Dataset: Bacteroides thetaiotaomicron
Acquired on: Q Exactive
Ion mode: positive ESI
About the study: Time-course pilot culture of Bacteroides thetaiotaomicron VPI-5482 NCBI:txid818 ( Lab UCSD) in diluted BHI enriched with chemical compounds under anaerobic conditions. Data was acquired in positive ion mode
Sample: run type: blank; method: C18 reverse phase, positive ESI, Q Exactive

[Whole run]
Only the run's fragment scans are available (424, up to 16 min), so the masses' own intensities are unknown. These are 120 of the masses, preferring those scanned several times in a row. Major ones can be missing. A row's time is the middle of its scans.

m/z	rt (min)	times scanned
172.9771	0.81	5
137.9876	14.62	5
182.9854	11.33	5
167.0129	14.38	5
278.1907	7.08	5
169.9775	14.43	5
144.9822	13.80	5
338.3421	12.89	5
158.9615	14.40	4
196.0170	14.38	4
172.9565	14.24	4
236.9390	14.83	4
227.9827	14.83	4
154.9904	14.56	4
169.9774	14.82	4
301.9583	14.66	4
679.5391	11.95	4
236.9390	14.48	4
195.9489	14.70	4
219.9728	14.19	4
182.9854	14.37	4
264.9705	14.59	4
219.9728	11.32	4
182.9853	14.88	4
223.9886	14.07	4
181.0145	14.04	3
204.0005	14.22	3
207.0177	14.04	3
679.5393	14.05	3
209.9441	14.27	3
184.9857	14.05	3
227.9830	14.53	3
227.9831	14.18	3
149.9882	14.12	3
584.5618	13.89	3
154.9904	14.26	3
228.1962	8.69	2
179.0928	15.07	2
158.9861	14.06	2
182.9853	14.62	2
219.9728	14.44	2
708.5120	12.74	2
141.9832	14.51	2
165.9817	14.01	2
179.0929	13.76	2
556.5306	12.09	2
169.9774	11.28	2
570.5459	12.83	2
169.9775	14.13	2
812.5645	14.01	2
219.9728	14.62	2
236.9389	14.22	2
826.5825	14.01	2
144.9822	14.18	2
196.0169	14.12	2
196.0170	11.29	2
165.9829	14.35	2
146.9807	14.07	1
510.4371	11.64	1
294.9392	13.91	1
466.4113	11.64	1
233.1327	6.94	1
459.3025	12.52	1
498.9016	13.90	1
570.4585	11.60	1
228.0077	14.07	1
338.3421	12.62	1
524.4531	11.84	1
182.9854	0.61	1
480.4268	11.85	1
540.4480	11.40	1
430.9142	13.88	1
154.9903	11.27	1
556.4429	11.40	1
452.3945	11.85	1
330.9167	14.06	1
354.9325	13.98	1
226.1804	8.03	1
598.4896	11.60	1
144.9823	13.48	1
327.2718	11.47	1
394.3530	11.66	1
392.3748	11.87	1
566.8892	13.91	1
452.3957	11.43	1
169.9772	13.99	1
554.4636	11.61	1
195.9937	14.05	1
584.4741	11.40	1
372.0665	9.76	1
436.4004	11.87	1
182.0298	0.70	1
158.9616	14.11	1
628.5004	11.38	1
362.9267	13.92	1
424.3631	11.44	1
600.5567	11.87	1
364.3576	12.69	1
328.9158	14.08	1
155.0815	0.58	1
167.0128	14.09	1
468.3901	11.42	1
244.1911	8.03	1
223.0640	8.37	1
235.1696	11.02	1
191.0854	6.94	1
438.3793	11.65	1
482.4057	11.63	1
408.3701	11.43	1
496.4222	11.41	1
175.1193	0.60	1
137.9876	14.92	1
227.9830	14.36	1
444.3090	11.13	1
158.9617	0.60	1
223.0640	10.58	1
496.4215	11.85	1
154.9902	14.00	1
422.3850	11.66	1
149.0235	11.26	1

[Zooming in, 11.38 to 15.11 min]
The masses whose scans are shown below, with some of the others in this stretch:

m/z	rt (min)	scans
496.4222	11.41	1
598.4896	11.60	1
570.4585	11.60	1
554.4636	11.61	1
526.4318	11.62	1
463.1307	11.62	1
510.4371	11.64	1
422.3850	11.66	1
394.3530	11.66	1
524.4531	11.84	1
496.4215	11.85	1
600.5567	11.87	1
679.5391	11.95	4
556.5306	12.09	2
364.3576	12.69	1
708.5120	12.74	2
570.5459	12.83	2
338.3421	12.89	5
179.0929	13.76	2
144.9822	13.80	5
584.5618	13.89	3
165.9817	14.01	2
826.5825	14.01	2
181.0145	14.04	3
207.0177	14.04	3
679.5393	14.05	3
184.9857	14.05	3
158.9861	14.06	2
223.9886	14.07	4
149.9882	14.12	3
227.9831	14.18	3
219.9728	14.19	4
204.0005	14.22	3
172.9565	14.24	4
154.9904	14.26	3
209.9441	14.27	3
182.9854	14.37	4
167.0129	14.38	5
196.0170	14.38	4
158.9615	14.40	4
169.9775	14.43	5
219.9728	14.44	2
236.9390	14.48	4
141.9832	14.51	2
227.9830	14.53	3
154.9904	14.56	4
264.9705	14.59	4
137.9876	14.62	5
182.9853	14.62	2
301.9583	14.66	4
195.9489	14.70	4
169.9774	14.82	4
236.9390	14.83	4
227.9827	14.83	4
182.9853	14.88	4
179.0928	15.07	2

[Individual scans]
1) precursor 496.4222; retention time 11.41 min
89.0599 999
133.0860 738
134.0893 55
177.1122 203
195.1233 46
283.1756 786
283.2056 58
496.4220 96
Ion C26H58NO7+, likely [M+NH4]+ of C26H54O7; structure open. (p = 0.91). Class: Organooxygen compounds.
Peak formulas, by exact mass:
m/z 496.4220 precursor
m/z 283.1756 C12H27O7+
m/z 195.1233 C8H19O5+

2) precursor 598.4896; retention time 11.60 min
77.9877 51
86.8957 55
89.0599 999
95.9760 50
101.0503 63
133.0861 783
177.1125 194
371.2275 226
Ion C31H68NO9+, likely [M+NH4]+ of C31H64O9; structure open. (p = 0.92).
Peak formulas, by exact mass:
m/z 371.2275 C16H35O9+
Ranked candidates for C31H64O9 [M+NH4]+:
CCCCCCCCCCCCCCCOCCOCCOCCOCCOCCOCCOCCOCCO: 26%
CCCCCCCCCCCCCC(C)OCCOCCOCCOCCOCCOCCOCCOCCO (in silico): 5%
CC(C)CCCC(C)CCCC(C)CCOCCOCCOCCOCCOCCOCCOCCOCCO: 4%
something else: 65%

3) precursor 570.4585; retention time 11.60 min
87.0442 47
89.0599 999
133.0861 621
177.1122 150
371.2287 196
Ion C29H64NO9+, likely [M+NH4]+ of C29H60O9; structure open. (p = 0.96).
Peak formulas, by exact mass:
m/z 371.2287 C16H35O9+ (loss of C13H29N)
m/z 177.1122 C8H17O4+
m/z 133.0861 C6H13O3+
m/z 89.0599 C4H9O2+
m/z 87.0442 C4H7O2+
Ranked candidates for C29H60O9 [M+NH4]+:
CCCCCCCCCCCC(C)OCCOCCOCCOCCOCCOCCOCCOCCO: 26%
CCCCCCCCCCCCCOCCOCCOCCOCCOCCOCCOCCOCCO: 14%
CCCCCCCCCCC(CC)OCCOCCOCCOCCOCCOCCOCCOCCO (in silico): 4%
CCCCCCC(CCCCCC)OCCOCCOCCOCCOCCOCCOCCOCCO (in silico): 3%
something else: 53%

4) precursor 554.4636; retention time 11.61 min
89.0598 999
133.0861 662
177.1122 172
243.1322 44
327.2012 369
Ion C29H64NO8+, likely [M+NH4]+ of C29H60O8; structure open. (p = 0.98).
Peak formulas, by exact mass:
m/z 327.2012 C14H31O8+
Ranked candidates for C29H60O8 [M+NH4]+:
CCCCCCCCCCCCCCCOCCOCCOCCOCCOCCOCCOCCO: 24%
CCCCCCCCCCCCCC(C)OCCOCCOCCOCCOCCOCCOCCO (in silico): 6%
something else: 70%

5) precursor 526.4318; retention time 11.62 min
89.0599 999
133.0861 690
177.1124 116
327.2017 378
Ion C27H60NO8+, likely [M+NH4]+ of C27H56O8; structure open. (p = 0.99). Class: Organooxygen compounds.
Peak formulas, by exact mass:
m/z 327.2017 C14H31O8+ (loss of C13H29N)
Ranked candidates for C27H56O8 [M+NH4]+:
CCCCCCCCCCCCCOCCOCCOCCOCCOCCOCCOCCO: 19%
CCCCCCCCCCCC(C)OCCOCCOCCOCCOCCOCCOCCO (in silico): 10%
something else: 71%

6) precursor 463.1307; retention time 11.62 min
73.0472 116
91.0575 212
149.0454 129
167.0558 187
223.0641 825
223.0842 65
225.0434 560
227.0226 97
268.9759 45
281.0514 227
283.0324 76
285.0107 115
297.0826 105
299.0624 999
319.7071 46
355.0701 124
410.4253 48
Level 2: C23H25F3N2O5S | [M+H-2H2O]+ | CC1CN(c2ccc(OC(F)(F)F)cc2)CC(C)N1S(=O)(=O)c1cccc2c1CC(C(=O)O)C2.
Peak formulas, by exact mass:
m/z 299.0624 C16H9F2N2O2+ (loss of C7H13FOS)
m/z 281.0514 C16H7F2N2O+ (loss of C7H15FO2S)
m/z 91.0575 C4H11S+

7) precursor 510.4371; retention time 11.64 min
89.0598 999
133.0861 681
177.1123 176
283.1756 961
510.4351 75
Ion C27H60NO7+, likely [M+NH4]+ of C27H56O7; structure open. (p = 0.96).
Peak formulas, by exact mass:
m/z 510.4351 precursor
m/z 283.1756 C12H27O7+
Ranked candidates for C27H56O7 [M+NH4]+:
CCCCCCCCCCCCCCCOCCOCCOCCOCCOCCOCCO: 36%
CCCCCCCCCCCCCC(C)OCCOCCOCCOCCOCCOCCO (in silico): 7%
something else: 57%

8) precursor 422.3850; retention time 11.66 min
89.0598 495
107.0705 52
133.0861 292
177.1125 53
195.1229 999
Ion C23H52NO5+, likely [M+NH4]+ of C23H48O5; structure open. (p = 0.93).
Peak formulas, by exact mass:
m/z 195.1229 C8H19O5+
m/z 107.0705 C4H11O3+
Ranked candidates for C23H48O5 [M+NH4]+:
2-[2-[2-(2-pentadecoxyethoxy)ethoxy]ethoxy]ethanol, CCCCCCCCCCCCCCCOCCOCCOCCOCCO: 48%
something else: 52%

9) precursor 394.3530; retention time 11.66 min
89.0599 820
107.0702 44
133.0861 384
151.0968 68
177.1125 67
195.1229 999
Ion C21H48NO5+, likely [M+NH4]+ of C21H44O5; structure open. (p = 0.98). Class: Organooxygen compounds.
Peak formulas, by exact mass:
m/z 195.1229 C8H19O5+ (loss of C13H29N)
m/z 151.0968 C6H15O4+
m/z 107.0702 C4H11O3+
Ranked candidates for C21H44O5 [M+NH4]+:
2-[2-[2-(2-tridecoxyethoxy)ethoxy]ethoxy]ethanol, CCCCCCCCCCCCCOCCOCCOCCOCCO: 13%
2-[2-[2-(2-tridecan-7-yloxyethoxy)ethoxy]ethoxy]ethanol, CCCCCCC(CCCCCC)OCCOCCOCCOCCO: 6%
CCCCCCCCCCCC(C)OCCOCCOCCOCCO (in silico): 4%
something else: 77%

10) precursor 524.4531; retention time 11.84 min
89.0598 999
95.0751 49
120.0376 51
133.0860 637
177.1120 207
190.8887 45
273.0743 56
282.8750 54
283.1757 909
Ion C28H62NO7+, likely [M+NH4]+ of C28H58O7; structure open. (p = 0.94).
Peak formulas, by exact mass:
m/z 283.1757 C12H27O7+
Ranked candidates for C28H58O7 [M+NH4]+:
CCCCCCCCCCCCCCCCOCCOCCOCCOCCOCCOCCO: 45%
CCCCCCCCCCCCCCC(C)OCCOCCOCCOCCOCCOCCO (in silico): 4%
something else: 51%

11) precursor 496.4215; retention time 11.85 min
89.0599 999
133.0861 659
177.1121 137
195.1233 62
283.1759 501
Ion C26H58NO7+, likely [M+NH4]+ of C26H54O7; structure open. (p = 0.92). Class: Organooxygen compounds.
Peak formulas, by exact mass:
m/z 283.1759 C12H27O7+
m/z 195.1233 C8H19O5+

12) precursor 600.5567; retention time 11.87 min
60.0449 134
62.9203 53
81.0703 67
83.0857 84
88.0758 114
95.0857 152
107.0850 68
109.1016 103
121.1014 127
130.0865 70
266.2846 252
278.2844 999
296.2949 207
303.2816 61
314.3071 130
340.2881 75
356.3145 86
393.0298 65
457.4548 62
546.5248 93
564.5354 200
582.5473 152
Ion formula C36H74NO5+; adduct and structure open. (p = 0.97).
Peak formulas, by exact mass:
m/z 582.5473 C36H72NO4+ (loss of H2O)
m/z 564.5354 C36H70NO3+ (loss of 2 H2O)
m/z 546.5248 C36H68NO2+ (loss of 3 H2O)
m/z 314.3071 C19H40NO2+
m/z 296.2949 C19H38NO+
m/z 278.2844 C19H36N+
m/z 266.2846 C18H36N+
m/z 130.0865 C6H12NO2+
m/z 121.1014 C9H13+
m/z 109.1016 C8H13+
m/z 107.0850 C8H11+
m/z 95.0857 C7H11+
m/z 88.0758 C4H10NO+
m/z 83.0857 C6H11+
m/z 81.0703 C6H9+
m/z 60.0449 C2H6NO+

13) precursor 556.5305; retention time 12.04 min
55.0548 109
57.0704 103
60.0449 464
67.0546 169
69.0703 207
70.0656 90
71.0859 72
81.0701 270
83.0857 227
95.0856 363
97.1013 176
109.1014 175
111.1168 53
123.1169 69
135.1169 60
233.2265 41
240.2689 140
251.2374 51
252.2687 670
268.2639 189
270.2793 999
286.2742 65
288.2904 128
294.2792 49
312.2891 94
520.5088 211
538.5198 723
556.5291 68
Ion C34H70NO4+, likely [M+H]+ of C34H69NO4; structure open. (p = 0.99). Class: Sphingolipids.
Peak formulas, by exact mass:
m/z 556.5291 precursor
m/z 538.5198 C34H68NO3+ (loss of H2O)
m/z 520.5088 C34H66NO2+ (loss of 2 H2O)
m/z 312.2891 C19H38NO2+
m/z 294.2792 C19H36NO+
m/z 288.2904 C17H38NO2+
m/z 286.2742 C17H36NO2+
m/z 270.2793 C17H36NO+
m/z 268.2639 C17H34NO+
m/z 252.2687 C17H34N+
m/z 251.2374 C17H31O+
m/z 240.2689 C16H34N+
m/z 233.2265 C17H29+
m/z 135.1169 C10H15+
m/z 123.1169 C9H15+
m/z 111.1168 C8H15+
m/z 109.1014 C8H13+
m/z 97.1013 C7H13+
m/z 95.0856 C7H11+
m/z 83.0857 C6H11+
m/z 81.0701 C6H9+
m/z 71.0859 C5H11+
m/z 70.0656 C4H8N+
m/z 69.0703 C5H9+
m/z 67.0546 C5H7+
m/z 60.0449 C2H6NO+
m/z 57.0704 C4H9+
m/z 55.0548 C4H7+

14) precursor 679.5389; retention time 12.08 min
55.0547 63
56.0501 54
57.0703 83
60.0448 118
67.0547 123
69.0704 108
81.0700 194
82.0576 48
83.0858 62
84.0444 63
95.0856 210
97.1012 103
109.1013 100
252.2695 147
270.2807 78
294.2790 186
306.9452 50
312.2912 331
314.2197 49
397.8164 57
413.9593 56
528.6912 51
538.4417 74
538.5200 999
Lipid PE-Cer 34:0;O3 (C36H75N2O7P, [M+H]+); chains and positions are not fixed. (p = 0.97).
Peak formulas, by exact mass:
m/z 538.5200 C34H68NO3+ (loss of C2H8NO4P)
m/z 312.2912 C19H38NO2+
m/z 294.2790 C19H36NO+
m/z 252.2695 C17H34N+
m/z 109.1013 C8H13+
m/z 97.1012 C7H13+
m/z 95.0856 C7H11+
m/z 84.0444 C4H6NO+
m/z 83.0858 C6H11+
m/z 81.0700 C6H9+
m/z 69.0704 C5H9+
m/z 67.0547 C5H7+
m/z 60.0448 C2H6NO+
m/z 57.0703 C4H9+
m/z 56.0501 C3H6N+
m/z 55.0547 C4H7+

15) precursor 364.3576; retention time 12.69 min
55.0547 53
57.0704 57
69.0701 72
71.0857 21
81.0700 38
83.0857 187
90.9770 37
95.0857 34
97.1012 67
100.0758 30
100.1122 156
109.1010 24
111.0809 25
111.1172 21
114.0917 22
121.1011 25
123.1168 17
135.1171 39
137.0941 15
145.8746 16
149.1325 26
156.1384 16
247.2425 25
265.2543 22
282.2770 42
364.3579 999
Ion C24H46NO+, likely [M+H]+ of C24H45NO; structure open. (p = 0.72).
Peak formulas, by exact mass:
m/z 364.3579 precursor
m/z 247.2425 C18H31+ (loss of C6H15NO)
m/z 156.1384 C9H18NO+
m/z 149.1325 C11H17+
m/z 135.1171 C10H15+
m/z 123.1168 C9H15+
m/z 121.1011 C9H13+
m/z 114.0917 C6H12NO+
m/z 111.1172 C8H15+
m/z 111.0809 C7H11O+
m/z 109.1010 C8H13+
m/z 100.1122 C6H14N+
m/z 100.0758 C5H10NO+
m/z 97.1012 C7H13+
m/z 95.0857 C7H11+
m/z 83.0857 C6H11+
m/z 81.0700 C6H9+
m/z 71.0857 C5H11+
m/z 69.0701 C5H9+
m/z 57.0704 C4H9+
m/z 55.0547 C4H7+

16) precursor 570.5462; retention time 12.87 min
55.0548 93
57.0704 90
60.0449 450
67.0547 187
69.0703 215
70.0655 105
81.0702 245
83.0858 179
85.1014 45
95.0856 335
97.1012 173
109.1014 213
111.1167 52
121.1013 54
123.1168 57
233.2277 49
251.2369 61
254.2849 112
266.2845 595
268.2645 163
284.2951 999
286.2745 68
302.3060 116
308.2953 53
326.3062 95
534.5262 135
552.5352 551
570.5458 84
Ion C35H72NO4+, likely [M+H]+ of C35H71NO4; structure open. (p = 0.97). Class: Sphingolipids.
Peak formulas, by exact mass:
m/z 570.5458 precursor
m/z 552.5352 C35H70NO3+ (loss of H2O)
m/z 534.5262 C35H68NO2+ (loss of 2 H2O)
m/z 326.3062 C20H40NO2+
m/z 308.2953 C20H38NO+
m/z 302.3060 C18H40NO2+
m/z 286.2745 C17H36NO2+
m/z 284.2951 C18H38NO+
m/z 268.2645 C17H34NO+
m/z 266.2845 C18H36N+
m/z 254.2849 C17H36N+
m/z 251.2369 C17H31O+
m/z 123.1168 C9H15+
m/z 121.1013 C9H13+
m/z 111.1167 C8H15+
m/z 109.1014 C8H13+
m/z 97.1012 C7H13+
m/z 95.0856 C7H11+
m/z 85.1014 C6H13+
m/z 83.0858 C6H11+
m/z 81.0702 C6H9+
m/z 70.0655 C4H8N+
m/z 69.0703 C5H9+
m/z 67.0547 C5H7+
m/z 60.0449 C2H6NO+
m/z 57.0704 C4H9+
m/z 55.0548 C4H7+

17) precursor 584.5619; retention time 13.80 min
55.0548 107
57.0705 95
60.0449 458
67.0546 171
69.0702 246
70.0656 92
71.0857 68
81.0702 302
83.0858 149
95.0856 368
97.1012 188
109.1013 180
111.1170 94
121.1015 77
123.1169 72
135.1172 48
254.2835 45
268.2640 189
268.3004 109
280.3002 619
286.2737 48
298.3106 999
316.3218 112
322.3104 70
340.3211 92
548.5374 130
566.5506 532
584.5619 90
Ion C36H74NO4+, likely [M+H]+ of C36H73NO4; structure open. (p = 0.99). Class: Sphingolipids.
Peak formulas, by exact mass:
m/z 584.5619 precursor
m/z 566.5506 C36H72NO3+ (loss of H2O)
m/z 340.3211 C21H42NO2+
m/z 316.3218 C19H42NO2+
m/z 298.3106 C19H40NO+
m/z 286.2737 C17H36NO2+
m/z 280.3002 C19H38N+
m/z 268.3004 C18H38N+
m/z 268.2640 C17H34NO+
m/z 254.2835 C17H36N+
m/z 135.1172 C10H15+
m/z 123.1169 C9H15+
m/z 121.1015 C9H13+
m/z 111.1170 C8H15+
m/z 109.1013 C8H13+
m/z 97.1012 C7H13+
m/z 95.0856 C7H11+
m/z 83.0858 C6H11+
m/z 81.0702 C6H9+
m/z 71.0857 C5H11+
m/z 70.0656 C4H8N+
m/z 69.0702 C5H9+
m/z 67.0546 C5H7+
m/z 60.0449 C2H6NO+
m/z 57.0705 C4H9+
m/z 55.0548 C4H7+

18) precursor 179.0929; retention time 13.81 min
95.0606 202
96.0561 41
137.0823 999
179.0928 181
Ion formula C8H11N4O+; adduct and structure open. (p = 1.00).
Peak formulas, by exact mass:
m/z 179.0928 precursor
m/z 137.0823 C6H9N4+ (loss of C2H2O)
m/z 96.0561 C4H6N3+ (loss of C4H5NO)
m/z 95.0606 C5H7N2+ (loss of C3H4N2O)

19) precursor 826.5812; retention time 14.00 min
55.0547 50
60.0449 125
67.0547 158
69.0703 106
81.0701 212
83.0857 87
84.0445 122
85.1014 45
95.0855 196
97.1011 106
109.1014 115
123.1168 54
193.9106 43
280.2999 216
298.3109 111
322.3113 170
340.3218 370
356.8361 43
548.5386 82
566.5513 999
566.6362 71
Ion C42H85NO12P+, likely [M+H]+ of C42H84NO12P; structure open. (p = 0.99).
Peak formulas, by exact mass:
m/z 566.5513 C36H72NO3+
m/z 548.5386 C36H70NO2+
m/z 340.3218 C21H42NO2+
m/z 322.3113 C21H40NO+
m/z 298.3109 C19H40NO+
m/z 280.2999 C19H38N+
m/z 123.1168 C9H15+
m/z 109.1014 C8H13+
m/z 97.1011 C7H13+
m/z 95.0855 C7H11+
m/z 85.1014 C6H13+
m/z 84.0445 C4H6NO+
m/z 83.0857 C6H11+
m/z 81.0701 C6H9+
m/z 69.0703 C5H9+
m/z 67.0547 C5H7+
m/z 60.0449 C2H6NO+
m/z 55.0547 C4H7+

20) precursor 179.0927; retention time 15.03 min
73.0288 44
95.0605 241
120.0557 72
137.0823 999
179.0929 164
Ion formula C8H11N4O+; adduct and structure open. (p = 1.00).
Peak formulas, by exact mass:
m/z 179.0929 precursor
m/z 137.0823 C6H9N4+ (loss of C2H2O)
m/z 120.0557 C6H6N3+ (loss of C2H5NO)
m/z 95.0605 C5H7N2+ (loss of C3H4N2O)

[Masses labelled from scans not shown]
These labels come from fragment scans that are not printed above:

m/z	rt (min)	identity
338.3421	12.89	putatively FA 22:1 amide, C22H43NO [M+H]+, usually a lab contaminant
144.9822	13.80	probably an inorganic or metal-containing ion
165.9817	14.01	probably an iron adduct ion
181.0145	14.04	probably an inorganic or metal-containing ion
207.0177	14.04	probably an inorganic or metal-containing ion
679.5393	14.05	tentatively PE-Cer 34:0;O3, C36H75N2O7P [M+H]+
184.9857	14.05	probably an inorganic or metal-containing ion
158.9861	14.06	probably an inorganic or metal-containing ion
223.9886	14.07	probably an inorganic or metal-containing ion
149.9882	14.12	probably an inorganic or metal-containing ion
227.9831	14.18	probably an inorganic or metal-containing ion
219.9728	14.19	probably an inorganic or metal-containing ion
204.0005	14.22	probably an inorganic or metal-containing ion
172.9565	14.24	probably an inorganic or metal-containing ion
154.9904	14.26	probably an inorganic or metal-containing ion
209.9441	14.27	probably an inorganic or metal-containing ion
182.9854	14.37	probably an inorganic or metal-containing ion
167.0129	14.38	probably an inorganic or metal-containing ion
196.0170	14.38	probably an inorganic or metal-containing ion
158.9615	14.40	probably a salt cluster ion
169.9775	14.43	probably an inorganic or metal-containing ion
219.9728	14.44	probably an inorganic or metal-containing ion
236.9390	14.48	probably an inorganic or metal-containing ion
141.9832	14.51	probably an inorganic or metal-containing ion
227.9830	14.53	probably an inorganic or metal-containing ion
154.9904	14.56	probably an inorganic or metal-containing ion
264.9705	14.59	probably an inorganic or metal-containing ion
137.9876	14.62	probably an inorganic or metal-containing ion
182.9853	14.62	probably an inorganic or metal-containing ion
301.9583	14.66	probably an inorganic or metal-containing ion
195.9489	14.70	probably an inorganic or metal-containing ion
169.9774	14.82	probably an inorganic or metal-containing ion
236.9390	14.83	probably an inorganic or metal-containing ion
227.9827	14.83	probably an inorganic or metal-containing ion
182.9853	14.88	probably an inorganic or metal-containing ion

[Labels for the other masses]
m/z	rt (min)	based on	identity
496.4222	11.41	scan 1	probably C26H54O7 [M+NH4]+, in a PEG-type series, so probably a contaminant
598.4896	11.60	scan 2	probably C31H64O9 [M+NH4]+, in a PEG-type series, so probably a contaminant
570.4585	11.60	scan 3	probably C29H60O9 [M+NH4]+, in a PEG-type series, so probably a contaminant
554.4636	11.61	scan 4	probably C29H60O8 [M+NH4]+, in a PEG-type series, so probably a contaminant
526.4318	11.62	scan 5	probably C27H56O8 [M+NH4]+, in a PEG-type series, so probably a contaminant
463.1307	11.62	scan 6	putatively CC1CN(c2ccc(OC(F)(F)F)cc2)CC(C)N1S(=O)(=O)c1cccc2c1CC(C(=O)O)C2, C23H25F3N2O5S [M+H-2H2O]+
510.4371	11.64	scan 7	probably C27H56O7 [M+NH4]+, in a PEG-type series, so probably a contaminant
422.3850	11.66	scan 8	probably C23H48O5 [M+NH4]+, in a PEG-type series, so probably a contaminant
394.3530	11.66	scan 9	probably C21H44O5 [M+NH4]+, in a PEG-type series, so probably a contaminant
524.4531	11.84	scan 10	probably C28H58O7 [M+NH4]+
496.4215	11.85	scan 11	probably C26H54O7 [M+NH4]+, in a PEG-type series, so probably a contaminant
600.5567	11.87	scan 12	C36H74NO5+
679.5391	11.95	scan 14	PE-Cer 34:0;O3, C36H75N2O7P [M+H]+
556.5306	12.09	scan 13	probably C34H69NO4 [M+H]+
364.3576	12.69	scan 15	probably C24H45NO [M+H]+
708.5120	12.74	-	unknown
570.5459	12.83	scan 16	probably C35H71NO4 [M+H]+
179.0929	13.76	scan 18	C8H11N4O+
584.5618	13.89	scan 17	probably C36H73NO4 [M+H]+
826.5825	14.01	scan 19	probably C42H84NO12P [M+H]+
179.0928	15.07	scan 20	C8H11N4O+